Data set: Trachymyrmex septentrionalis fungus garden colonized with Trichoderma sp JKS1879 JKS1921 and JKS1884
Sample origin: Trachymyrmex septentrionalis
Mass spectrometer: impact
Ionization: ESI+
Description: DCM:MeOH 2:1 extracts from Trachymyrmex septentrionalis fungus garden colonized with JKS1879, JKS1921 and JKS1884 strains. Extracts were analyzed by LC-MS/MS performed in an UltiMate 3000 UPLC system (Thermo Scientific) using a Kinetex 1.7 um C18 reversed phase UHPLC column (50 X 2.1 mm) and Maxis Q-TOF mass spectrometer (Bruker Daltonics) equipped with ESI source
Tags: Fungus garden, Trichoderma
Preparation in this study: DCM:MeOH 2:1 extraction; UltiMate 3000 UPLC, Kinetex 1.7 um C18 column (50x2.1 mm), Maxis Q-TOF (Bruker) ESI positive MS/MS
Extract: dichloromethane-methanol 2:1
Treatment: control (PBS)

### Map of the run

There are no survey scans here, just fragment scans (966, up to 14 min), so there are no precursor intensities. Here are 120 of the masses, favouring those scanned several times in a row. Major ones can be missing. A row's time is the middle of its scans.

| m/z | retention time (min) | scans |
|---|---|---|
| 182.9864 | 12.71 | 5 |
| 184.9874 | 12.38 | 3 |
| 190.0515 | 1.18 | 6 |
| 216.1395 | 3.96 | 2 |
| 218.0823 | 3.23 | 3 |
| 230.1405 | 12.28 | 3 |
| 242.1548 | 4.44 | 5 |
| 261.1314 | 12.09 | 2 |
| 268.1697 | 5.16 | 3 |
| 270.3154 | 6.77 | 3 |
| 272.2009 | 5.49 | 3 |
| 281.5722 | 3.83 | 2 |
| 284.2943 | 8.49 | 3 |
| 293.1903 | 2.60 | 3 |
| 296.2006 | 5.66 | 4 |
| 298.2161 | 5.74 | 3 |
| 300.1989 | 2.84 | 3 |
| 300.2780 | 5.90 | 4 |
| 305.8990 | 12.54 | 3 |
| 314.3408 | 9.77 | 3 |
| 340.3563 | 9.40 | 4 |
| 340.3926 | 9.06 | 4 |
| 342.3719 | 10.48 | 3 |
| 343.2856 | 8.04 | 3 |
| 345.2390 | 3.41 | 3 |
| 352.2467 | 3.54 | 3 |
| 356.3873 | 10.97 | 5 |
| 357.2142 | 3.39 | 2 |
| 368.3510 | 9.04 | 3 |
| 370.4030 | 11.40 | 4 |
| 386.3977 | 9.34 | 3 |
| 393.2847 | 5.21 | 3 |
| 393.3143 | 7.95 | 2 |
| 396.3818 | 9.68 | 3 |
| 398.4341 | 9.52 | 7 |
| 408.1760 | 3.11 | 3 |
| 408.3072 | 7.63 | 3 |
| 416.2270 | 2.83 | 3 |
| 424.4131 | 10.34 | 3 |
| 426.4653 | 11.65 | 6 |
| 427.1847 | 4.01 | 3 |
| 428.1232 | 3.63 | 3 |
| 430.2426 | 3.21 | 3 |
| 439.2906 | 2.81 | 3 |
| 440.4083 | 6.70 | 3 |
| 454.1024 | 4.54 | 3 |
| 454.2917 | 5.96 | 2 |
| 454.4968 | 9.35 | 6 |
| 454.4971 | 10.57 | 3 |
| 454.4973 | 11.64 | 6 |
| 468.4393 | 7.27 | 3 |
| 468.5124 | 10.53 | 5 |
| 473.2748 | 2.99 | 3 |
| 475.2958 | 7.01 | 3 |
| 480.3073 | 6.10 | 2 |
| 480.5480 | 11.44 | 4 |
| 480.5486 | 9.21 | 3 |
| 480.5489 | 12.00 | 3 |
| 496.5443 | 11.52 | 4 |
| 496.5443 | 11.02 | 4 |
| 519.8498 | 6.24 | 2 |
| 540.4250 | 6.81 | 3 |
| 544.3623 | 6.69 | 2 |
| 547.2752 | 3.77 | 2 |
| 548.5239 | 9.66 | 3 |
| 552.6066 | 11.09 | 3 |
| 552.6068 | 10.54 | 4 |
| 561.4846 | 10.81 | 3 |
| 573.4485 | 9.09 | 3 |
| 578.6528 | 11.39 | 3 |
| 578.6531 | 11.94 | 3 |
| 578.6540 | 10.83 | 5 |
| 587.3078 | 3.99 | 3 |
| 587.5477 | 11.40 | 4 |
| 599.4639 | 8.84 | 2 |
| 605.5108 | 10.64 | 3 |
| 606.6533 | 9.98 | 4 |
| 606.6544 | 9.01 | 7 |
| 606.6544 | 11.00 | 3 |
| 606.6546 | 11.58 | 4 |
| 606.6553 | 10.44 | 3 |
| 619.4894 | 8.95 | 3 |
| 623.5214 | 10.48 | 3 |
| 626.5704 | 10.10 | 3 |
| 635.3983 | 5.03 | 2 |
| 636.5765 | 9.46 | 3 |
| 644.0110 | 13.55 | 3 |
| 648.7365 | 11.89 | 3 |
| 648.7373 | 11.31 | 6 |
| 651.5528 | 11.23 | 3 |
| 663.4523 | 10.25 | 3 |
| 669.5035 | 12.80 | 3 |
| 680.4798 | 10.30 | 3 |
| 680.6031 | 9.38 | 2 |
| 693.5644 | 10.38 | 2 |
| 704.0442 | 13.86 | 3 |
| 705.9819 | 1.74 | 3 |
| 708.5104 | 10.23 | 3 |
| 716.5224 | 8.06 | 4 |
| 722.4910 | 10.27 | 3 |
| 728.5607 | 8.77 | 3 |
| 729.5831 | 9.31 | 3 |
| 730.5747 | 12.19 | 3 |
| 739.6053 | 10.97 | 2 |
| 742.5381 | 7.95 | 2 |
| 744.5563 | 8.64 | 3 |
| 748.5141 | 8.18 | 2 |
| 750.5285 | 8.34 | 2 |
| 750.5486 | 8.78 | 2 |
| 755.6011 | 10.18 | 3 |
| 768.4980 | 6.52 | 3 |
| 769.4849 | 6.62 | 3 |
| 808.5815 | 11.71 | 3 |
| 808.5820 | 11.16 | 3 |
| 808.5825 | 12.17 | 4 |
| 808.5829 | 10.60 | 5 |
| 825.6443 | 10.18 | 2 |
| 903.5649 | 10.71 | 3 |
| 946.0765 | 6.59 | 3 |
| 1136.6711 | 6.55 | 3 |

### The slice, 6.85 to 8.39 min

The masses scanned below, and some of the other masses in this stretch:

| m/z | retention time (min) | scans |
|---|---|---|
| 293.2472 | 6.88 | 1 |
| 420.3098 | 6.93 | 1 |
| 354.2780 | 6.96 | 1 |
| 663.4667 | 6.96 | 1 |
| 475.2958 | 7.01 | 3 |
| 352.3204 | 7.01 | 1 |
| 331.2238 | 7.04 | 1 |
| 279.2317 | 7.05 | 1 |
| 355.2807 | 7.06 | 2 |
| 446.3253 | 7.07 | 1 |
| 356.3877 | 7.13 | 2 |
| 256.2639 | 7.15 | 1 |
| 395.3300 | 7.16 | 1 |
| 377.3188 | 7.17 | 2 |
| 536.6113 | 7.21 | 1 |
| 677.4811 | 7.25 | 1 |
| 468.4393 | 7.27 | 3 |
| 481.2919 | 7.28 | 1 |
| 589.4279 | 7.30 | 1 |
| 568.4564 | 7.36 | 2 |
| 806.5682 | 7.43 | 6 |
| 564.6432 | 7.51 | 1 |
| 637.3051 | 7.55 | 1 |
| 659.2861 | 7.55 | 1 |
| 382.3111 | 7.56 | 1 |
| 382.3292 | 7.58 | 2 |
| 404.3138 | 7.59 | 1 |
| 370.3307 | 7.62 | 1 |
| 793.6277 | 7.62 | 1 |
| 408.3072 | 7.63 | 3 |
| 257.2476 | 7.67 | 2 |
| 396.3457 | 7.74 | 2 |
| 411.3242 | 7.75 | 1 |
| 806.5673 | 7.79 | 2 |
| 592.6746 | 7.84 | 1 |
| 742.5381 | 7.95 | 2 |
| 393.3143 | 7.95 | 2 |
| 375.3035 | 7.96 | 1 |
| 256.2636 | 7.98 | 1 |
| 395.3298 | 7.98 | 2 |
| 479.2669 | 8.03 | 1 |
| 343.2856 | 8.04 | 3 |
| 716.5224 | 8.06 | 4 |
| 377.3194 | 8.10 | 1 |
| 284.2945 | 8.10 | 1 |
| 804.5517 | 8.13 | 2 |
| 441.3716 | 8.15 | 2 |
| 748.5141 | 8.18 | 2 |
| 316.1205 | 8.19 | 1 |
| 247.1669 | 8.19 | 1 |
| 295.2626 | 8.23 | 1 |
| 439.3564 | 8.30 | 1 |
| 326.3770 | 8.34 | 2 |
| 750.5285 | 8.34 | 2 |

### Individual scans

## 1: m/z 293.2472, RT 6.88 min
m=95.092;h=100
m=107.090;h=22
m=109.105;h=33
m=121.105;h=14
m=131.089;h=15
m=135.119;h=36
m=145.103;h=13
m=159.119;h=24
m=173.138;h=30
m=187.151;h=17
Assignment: Best ion formula, uncertain: C19H33O2+. Much of the strong signal is not assigned to this ion.

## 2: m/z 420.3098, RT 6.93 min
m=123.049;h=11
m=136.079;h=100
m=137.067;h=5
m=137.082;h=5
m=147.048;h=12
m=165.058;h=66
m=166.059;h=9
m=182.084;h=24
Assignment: [M+H]+, C25H41NO4, CCCCCCCCCCCCCCCC(=O)NC(Cc1ccc(O)cc1)C(=O)O, Tyr-C16:0 [level 2] Chain, branch and double-bond positions are not determined.

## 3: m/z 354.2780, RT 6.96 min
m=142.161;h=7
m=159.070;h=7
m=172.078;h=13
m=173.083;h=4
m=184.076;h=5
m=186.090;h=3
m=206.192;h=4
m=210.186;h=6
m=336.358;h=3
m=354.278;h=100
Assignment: Unknown.

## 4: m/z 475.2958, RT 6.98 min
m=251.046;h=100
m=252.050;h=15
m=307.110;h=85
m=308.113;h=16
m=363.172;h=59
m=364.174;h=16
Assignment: C28H44O4P+; most likely C28H43O4P as [M+H]+. No structure assigned. Likely class: Organic phosphoric acids and derivatives.
Peak assignments: 363.172 C20H28O4P+ (loss of C8H16); 307.110 C16H20O4P+ (loss of C12H24); 251.046 C12H12O4P+

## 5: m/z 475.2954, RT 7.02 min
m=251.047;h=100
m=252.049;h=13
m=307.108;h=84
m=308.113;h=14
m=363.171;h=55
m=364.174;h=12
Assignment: [M+H]+ of C28H43O4P; best candidate, uncertain: bis(2,4-ditert-butylphenyl) hydrogen phosphate, CC(C)(C)c1ccc(OP(=O)(O)Oc2ccc(C(C)(C)C)cc2C(C)(C)C)c(C(C)(C)C)c1. Likely class: Organic phosphoric acids and derivatives. A better scan would help confirm this.
Possible structures for C28H43O4P [M+H]+ (probability): bis(2,4-ditert-butylphenyl) hydrogen phosphate, CC(C)(C)c1ccc(OP(=O)(O)Oc2ccc(C(C)(C)C)cc2C(C)(C)C)c(C(C)(C)C)c1: 54%; other: 46%
Peak assignments: 363.171 C20H28O4P+ (loss of C8H16); 251.047 C12H12O4P+

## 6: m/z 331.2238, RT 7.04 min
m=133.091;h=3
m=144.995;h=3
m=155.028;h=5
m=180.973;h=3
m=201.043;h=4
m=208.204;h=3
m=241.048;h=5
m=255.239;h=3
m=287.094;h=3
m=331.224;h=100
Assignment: Best ion formula, uncertain: C19H32NaO3+. Another ion of the same compound would help confirm this.

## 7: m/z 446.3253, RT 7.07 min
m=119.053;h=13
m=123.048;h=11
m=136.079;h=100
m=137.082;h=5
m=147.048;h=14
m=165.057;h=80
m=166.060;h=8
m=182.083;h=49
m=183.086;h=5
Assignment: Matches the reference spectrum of FA 18:1 amide of tyrosine: C27H43NO4, ion [M+H]+. Belongs to N-acyl amide.
Peak assignments: 182.083 C9H12NO3+

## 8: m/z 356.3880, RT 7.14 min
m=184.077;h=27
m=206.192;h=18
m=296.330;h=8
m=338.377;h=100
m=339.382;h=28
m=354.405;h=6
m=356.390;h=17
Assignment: Composition C23H50NO+; not identified further. A better scan would help confirm this.

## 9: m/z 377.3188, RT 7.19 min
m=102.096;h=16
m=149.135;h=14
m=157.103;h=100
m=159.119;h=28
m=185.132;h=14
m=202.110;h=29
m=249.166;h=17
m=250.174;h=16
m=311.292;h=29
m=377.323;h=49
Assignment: Best ion formula, uncertain: C28H41+. A better scan would help confirm this. Much of the strong signal is not assigned to this ion.

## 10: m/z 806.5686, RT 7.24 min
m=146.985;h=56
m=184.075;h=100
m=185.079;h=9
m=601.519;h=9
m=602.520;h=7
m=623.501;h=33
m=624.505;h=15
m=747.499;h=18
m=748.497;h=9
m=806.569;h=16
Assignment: C46H81NO8P+; most likely C46H80NO8P as [M+H]+. No structure assigned. Likely class: Glycerophospholipids.
Peak assignments: 806.569 precursor; 748.497 C42H71NO8P+ (loss of C4H10); 747.499 C43H72O8P+ (loss of C3H9N); 602.520 C38H68NO4+; 601.519 C39H69O4+; 184.075 C5H15NO4P+; 146.985 C4H4O4P+

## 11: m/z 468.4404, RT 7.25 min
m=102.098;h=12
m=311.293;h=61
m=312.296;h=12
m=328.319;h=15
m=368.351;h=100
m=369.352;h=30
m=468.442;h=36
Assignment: Composition C29H58NO3+; not identified further. A better scan would help confirm this.

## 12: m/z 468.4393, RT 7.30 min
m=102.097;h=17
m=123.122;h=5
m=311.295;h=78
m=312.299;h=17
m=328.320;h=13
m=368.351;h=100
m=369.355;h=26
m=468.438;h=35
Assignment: Tentatively CCCCCCCCCCCCCCCCCC(=O)OCCN1C(C)(C)CC(O)CC1(C)C or a related isomer (C29H57NO3, [M+H]+).
Peak assignments: 468.438 precursor; 368.351 C23H46NO2+ (loss of C6H12O); 311.295 C20H39O2+ (loss of C9H19NO)

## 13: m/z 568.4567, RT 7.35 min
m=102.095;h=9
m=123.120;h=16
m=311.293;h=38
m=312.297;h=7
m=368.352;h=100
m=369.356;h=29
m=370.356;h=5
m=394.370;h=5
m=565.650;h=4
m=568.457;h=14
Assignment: C33H62NO6+; most likely C33H61NO6 as [M+H]+. No structure assigned. A better scan would help confirm this.
Possible structures for C33H61NO6 [M+H]+ (probability): CCCCCCCCCCCCCCCCCC(=O)OCCN1C(C)(C)CC(OC(=O)CCC(=O)O)CC1(C)C (in silico): 16%; other: 84%
Peak assignments: 568.457 precursor; 394.370 C25H48NO2+ (loss of C8H14O4); 368.352 C23H46NO2+

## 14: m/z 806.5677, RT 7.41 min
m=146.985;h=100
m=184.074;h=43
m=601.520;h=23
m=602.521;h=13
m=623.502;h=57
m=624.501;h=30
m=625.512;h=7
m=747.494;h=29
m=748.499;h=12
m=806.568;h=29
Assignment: Best ion formula, uncertain: C44H82NNaO8P+. Likely class: Glycerophospholipids.
Peak assignments: 806.568 precursor; 747.494 C41H73NaO8P+ (loss of C3H9N); 602.521 C38H68NO4+; 146.985 C4H4O4P+

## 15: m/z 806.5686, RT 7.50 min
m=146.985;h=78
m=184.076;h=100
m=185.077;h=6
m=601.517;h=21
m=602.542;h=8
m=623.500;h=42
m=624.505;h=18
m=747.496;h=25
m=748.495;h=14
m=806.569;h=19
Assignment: C46H81NO8P+; most likely C46H80NO8P as [M+H]+. No structure assigned. Likely class: Glycerophospholipids.
Peak assignments: 806.569 precursor; 748.495 C42H71NO8P+ (loss of C4H10); 747.496 C43H72O8P+ (loss of C3H9N); 184.076 C12H10NO+; 146.985 C4H4O4P+

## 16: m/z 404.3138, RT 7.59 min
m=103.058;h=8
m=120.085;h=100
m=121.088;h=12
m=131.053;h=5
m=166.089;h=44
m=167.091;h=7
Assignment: Best ion formula, uncertain: C23H43NNaO3+. Another ion of the same compound would help confirm this. Much of the strong signal is not assigned to this ion.

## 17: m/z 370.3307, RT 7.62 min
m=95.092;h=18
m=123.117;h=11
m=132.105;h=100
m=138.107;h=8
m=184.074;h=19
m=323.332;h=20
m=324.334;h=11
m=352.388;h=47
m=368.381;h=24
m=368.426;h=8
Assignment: Composition C22H44NO3+; not identified further. Much of the strong signal is not assigned to this ion.

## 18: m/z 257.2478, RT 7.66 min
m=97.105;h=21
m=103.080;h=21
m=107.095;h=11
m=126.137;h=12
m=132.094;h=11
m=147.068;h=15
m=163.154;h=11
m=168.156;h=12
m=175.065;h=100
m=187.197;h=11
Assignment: Best ion formula, uncertain: C16H33O2+. A better scan would help confirm this. Much of the strong signal is not assigned to this ion.

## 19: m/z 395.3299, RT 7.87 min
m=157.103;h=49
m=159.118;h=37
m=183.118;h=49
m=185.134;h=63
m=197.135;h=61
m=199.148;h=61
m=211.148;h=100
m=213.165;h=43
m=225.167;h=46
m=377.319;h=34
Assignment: Composition C28H43O+; not identified further.
Peak assignments: 225.167 C17H21+ (loss of C11H22O); 213.165 C16H21+ (loss of C12H22O); 211.148 C16H19+ (loss of C12H24O); 199.148 C15H19+ (loss of C13H24O); 197.135 C15H17+ (loss of C13H26O); 185.134 C14H17+; 183.118 C14H15+; 159.118 C12H15+; 157.103 C12H13+

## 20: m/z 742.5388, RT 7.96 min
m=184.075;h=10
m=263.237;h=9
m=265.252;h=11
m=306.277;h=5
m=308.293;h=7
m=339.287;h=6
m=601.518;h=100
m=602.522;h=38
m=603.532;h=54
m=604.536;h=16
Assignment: Composition C41H77NO8P+; not identified further. Likely class: Glycerophospholipids.
Peak assignments: 265.252 C18H33O+; 263.237 C18H31O+

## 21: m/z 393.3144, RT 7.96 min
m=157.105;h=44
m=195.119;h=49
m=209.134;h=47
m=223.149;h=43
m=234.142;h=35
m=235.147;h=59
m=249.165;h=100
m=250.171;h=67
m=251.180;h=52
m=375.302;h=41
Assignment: Best ion formula, uncertain: C28H41O+.
Peak assignments: 251.180 C19H23+ (loss of C9H18O); 249.165 C19H21+ (loss of C9H20O); 235.147 C18H19+ (loss of C10H22O); 223.149 C17H19+ (loss of C11H22O); 209.134 C16H17+ (loss of C12H24O); 195.119 C15H15+ (loss of C13H26O)

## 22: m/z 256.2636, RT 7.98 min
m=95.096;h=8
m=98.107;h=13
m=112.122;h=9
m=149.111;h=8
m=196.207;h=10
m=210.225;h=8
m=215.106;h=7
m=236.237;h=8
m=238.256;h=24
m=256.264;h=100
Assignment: Best ion formula, uncertain: C16H34NO+.

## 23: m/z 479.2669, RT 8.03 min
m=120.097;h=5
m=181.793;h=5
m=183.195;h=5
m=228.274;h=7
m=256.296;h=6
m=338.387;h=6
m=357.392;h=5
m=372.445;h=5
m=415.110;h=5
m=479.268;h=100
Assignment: Best ion formula, uncertain: C28H41NaO3P+. Another ion of the same compound would help confirm this.

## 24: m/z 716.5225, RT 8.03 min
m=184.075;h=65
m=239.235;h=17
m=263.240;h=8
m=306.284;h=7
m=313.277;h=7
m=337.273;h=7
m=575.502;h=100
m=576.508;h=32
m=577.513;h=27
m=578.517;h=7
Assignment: Composition C39H75NO8P+; not identified further.
Peak assignments: 337.273 C21H37O3+; 313.277 C19H37O3+; 263.240 C18H31O+

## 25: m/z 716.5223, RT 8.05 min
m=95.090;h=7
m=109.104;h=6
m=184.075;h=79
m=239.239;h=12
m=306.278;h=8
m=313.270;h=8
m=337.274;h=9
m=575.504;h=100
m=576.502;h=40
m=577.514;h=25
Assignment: Composition C39H75NO8P+; not identified further. Likely class: Glycerophospholipids.
Peak assignments: 576.502 C36H66NO4+ (loss of C3H9O4P); 575.504 C37H67O4+ (loss of C2H8NO4P); 337.274 C21H37O3+; 239.239 C16H31O+; 184.075 C5H15NO4P+

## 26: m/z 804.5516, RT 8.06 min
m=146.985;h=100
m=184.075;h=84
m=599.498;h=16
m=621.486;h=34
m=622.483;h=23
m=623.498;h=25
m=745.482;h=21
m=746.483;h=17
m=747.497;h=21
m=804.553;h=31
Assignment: Best ion formula, uncertain: C44H80NNaO8P+. A better scan would help confirm this.
Peak assignments: 804.553 precursor; 747.497 C41H73NaO8P+ (loss of C3H7N); 746.483 C40H70NNaO8P+ (loss of C4H10); 745.482 C41H71NaO8P+ (loss of C3H9N); 146.985 C4H4O4P+

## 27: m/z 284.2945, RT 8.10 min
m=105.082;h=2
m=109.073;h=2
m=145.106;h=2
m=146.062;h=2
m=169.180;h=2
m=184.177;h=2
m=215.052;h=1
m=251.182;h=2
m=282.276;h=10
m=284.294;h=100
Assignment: Best ion formula, uncertain: C18H38NO+.

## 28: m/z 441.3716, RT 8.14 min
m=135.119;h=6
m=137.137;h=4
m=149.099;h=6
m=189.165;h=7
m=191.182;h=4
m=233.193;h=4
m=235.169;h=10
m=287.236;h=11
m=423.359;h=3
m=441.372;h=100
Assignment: C30H49O2+; most likely C30H48O2 as [M+H]+. No structure assigned.

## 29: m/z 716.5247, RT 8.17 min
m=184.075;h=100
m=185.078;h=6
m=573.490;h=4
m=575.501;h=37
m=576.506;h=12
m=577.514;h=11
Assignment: Composition C39H75NO8P+; not identified further. Likely class: Glycerophospholipids.
Peak assignments: 573.490 C37H65O4+; 184.075 C5H15NO4P+

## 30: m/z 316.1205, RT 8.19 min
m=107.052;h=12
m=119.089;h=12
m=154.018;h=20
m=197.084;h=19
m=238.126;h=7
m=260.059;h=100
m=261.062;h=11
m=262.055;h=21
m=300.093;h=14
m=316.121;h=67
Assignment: Likely Bumetrizole, Cc1cc(-n2nc3ccc(Cl)cc3n2)c(O)c(C(C)(C)C)c1 (C17H18ClN3O, [M+H]+). Likely class: Azoles.
Possible structures for C17H18ClN3O [M+H]+ (probability): Bumetrizole, Cc1cc(-n2nc3ccc(Cl)cc3n2)c(O)c(C(C)(C)C)c1: 86%; other: 14%
Peak assignments: 316.121 precursor; 300.093 C16H15ClN3O+ (loss of CH4); 260.059 C13H11ClN3O+ from *c1cc(C)cc(-n2nc3ccc(Cl)cc3n2)c1O; 197.084 C10H14ClN2+ (loss of C7H5NO); 154.018 C6H5ClN3+ from *n1nc2ccc(Cl)cc2n1

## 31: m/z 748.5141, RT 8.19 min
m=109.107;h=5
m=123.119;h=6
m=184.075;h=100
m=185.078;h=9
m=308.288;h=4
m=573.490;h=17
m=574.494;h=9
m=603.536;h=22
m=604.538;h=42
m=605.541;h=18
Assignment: Best ion formula, uncertain: C39H75NO10P+.
Peak assignments: 604.538 C38H70NO4+ (loss of CH5O6P); 574.494 C33H69NO4P+ (loss of C6H6O6); 573.490 C37H65O4+; 184.075 C5H15NO4P+

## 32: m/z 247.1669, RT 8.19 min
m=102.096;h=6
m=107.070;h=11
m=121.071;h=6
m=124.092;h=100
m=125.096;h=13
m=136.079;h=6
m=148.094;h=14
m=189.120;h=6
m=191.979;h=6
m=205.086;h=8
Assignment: Best ion formula, uncertain: C12H19N6+. A better scan would help confirm this. Much of the strong signal is not assigned to this ion.

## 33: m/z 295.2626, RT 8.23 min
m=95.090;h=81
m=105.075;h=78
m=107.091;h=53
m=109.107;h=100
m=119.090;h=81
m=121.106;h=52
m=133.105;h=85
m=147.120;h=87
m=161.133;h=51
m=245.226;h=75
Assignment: Best ion formula, uncertain: C19H35O2+. A better scan would help confirm this. Much of the strong signal is not assigned to this ion.

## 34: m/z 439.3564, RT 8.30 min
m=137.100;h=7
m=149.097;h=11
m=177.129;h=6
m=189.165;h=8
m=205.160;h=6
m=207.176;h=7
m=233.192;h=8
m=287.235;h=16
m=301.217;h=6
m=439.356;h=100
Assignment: C30H47O2+; most likely C30H46O2 as [M+H]+. No structure assigned.

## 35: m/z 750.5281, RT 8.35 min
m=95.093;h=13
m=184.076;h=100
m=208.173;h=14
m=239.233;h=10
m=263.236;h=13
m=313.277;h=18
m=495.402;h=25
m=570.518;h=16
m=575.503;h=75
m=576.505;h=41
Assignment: Best ion formula, uncertain: C39H77NO10P+. Likely class: Glycerophospholipids.
Peak assignments: 495.402 C30H56O3P+; 313.277 C19H37O3+

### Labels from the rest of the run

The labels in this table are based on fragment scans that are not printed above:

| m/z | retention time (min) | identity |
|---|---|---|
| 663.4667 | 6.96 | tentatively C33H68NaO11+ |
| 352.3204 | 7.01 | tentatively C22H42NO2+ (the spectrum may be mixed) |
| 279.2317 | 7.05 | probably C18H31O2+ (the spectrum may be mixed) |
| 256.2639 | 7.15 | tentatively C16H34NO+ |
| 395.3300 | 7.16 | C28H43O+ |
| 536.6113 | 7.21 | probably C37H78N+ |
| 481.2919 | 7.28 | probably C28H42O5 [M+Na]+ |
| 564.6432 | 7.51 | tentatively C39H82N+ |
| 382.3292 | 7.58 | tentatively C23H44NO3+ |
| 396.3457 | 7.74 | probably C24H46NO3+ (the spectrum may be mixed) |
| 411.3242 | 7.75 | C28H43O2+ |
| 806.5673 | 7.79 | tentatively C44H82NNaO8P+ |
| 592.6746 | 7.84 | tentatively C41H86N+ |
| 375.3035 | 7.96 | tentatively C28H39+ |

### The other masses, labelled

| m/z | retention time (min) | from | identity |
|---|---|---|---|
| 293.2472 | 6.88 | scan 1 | tentatively C19H33O2+ (the spectrum may be mixed) |
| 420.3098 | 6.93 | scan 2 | putatively Tyr-C16:0 or an isomer, C25H41NO4 [M+H]+ |
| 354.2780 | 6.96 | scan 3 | unknown |
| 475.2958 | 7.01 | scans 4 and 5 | tentatively bis(2,4-ditert-butylphenyl) hydrogen phosphate, C28H43O4P [M+H]+, usually a lab contaminant |
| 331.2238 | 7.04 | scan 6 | tentatively C19H32NaO3+ |
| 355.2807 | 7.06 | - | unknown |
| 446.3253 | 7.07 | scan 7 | putatively FA 18:1 amide of tyrosine, C27H43NO4 [M+H]+ |
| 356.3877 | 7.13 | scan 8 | probably C23H50NO+ |
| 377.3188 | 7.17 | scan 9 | tentatively C28H41+ (the spectrum may be mixed) |
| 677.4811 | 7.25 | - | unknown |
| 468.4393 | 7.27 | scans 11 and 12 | tentatively CCCCCCCCCCCCCCCCCC(=O)OCCN1C(C)(C)CC(O)CC1(C)C or an isomer, C29H57NO3 [M+H]+, usually a lab contaminant |
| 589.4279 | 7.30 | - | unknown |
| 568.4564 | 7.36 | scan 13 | probably C33H61NO6 [M+H]+ |
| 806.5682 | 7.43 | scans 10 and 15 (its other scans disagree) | probably C46H80NO8P [M+H]+ |
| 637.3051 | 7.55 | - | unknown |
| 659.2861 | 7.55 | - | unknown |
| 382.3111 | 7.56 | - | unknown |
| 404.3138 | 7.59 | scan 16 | tentatively C23H43NNaO3+ (the spectrum may be mixed) |
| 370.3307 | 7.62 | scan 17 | probably C22H44NO3+ (the spectrum may be mixed) |
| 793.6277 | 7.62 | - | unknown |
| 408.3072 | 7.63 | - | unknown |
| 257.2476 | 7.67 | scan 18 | tentatively C16H33O2+ (the spectrum may be mixed) |
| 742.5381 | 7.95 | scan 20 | C41H77NO8P+ |
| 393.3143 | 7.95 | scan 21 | tentatively C28H41O+ |
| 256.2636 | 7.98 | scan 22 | tentatively C16H34NO+ |
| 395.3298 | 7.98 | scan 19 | C28H43O+ |
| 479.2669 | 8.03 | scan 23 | tentatively C28H41NaO3P+ |
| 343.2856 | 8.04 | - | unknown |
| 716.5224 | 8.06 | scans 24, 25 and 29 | C39H75NO8P+ |
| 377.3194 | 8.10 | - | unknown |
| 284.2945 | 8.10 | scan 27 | tentatively C18H38NO+ |
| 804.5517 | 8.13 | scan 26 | tentatively C44H80NNaO8P+ |
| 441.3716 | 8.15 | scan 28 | probably C30H48O2 [M+H]+ |
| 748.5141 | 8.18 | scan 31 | tentatively C39H75NO10P+ |
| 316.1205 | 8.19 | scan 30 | likely Bumetrizole, C17H18ClN3O [M+H]+, usually a lab contaminant |
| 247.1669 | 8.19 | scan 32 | tentatively C12H19N6+ (the spectrum may be mixed) |
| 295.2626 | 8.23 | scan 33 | tentatively C19H35O2+ (the spectrum may be mixed) |
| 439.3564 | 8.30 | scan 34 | probably C30H46O2 [M+H]+ |
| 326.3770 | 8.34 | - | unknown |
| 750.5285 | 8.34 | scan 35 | tentatively C39H77NO10P+ |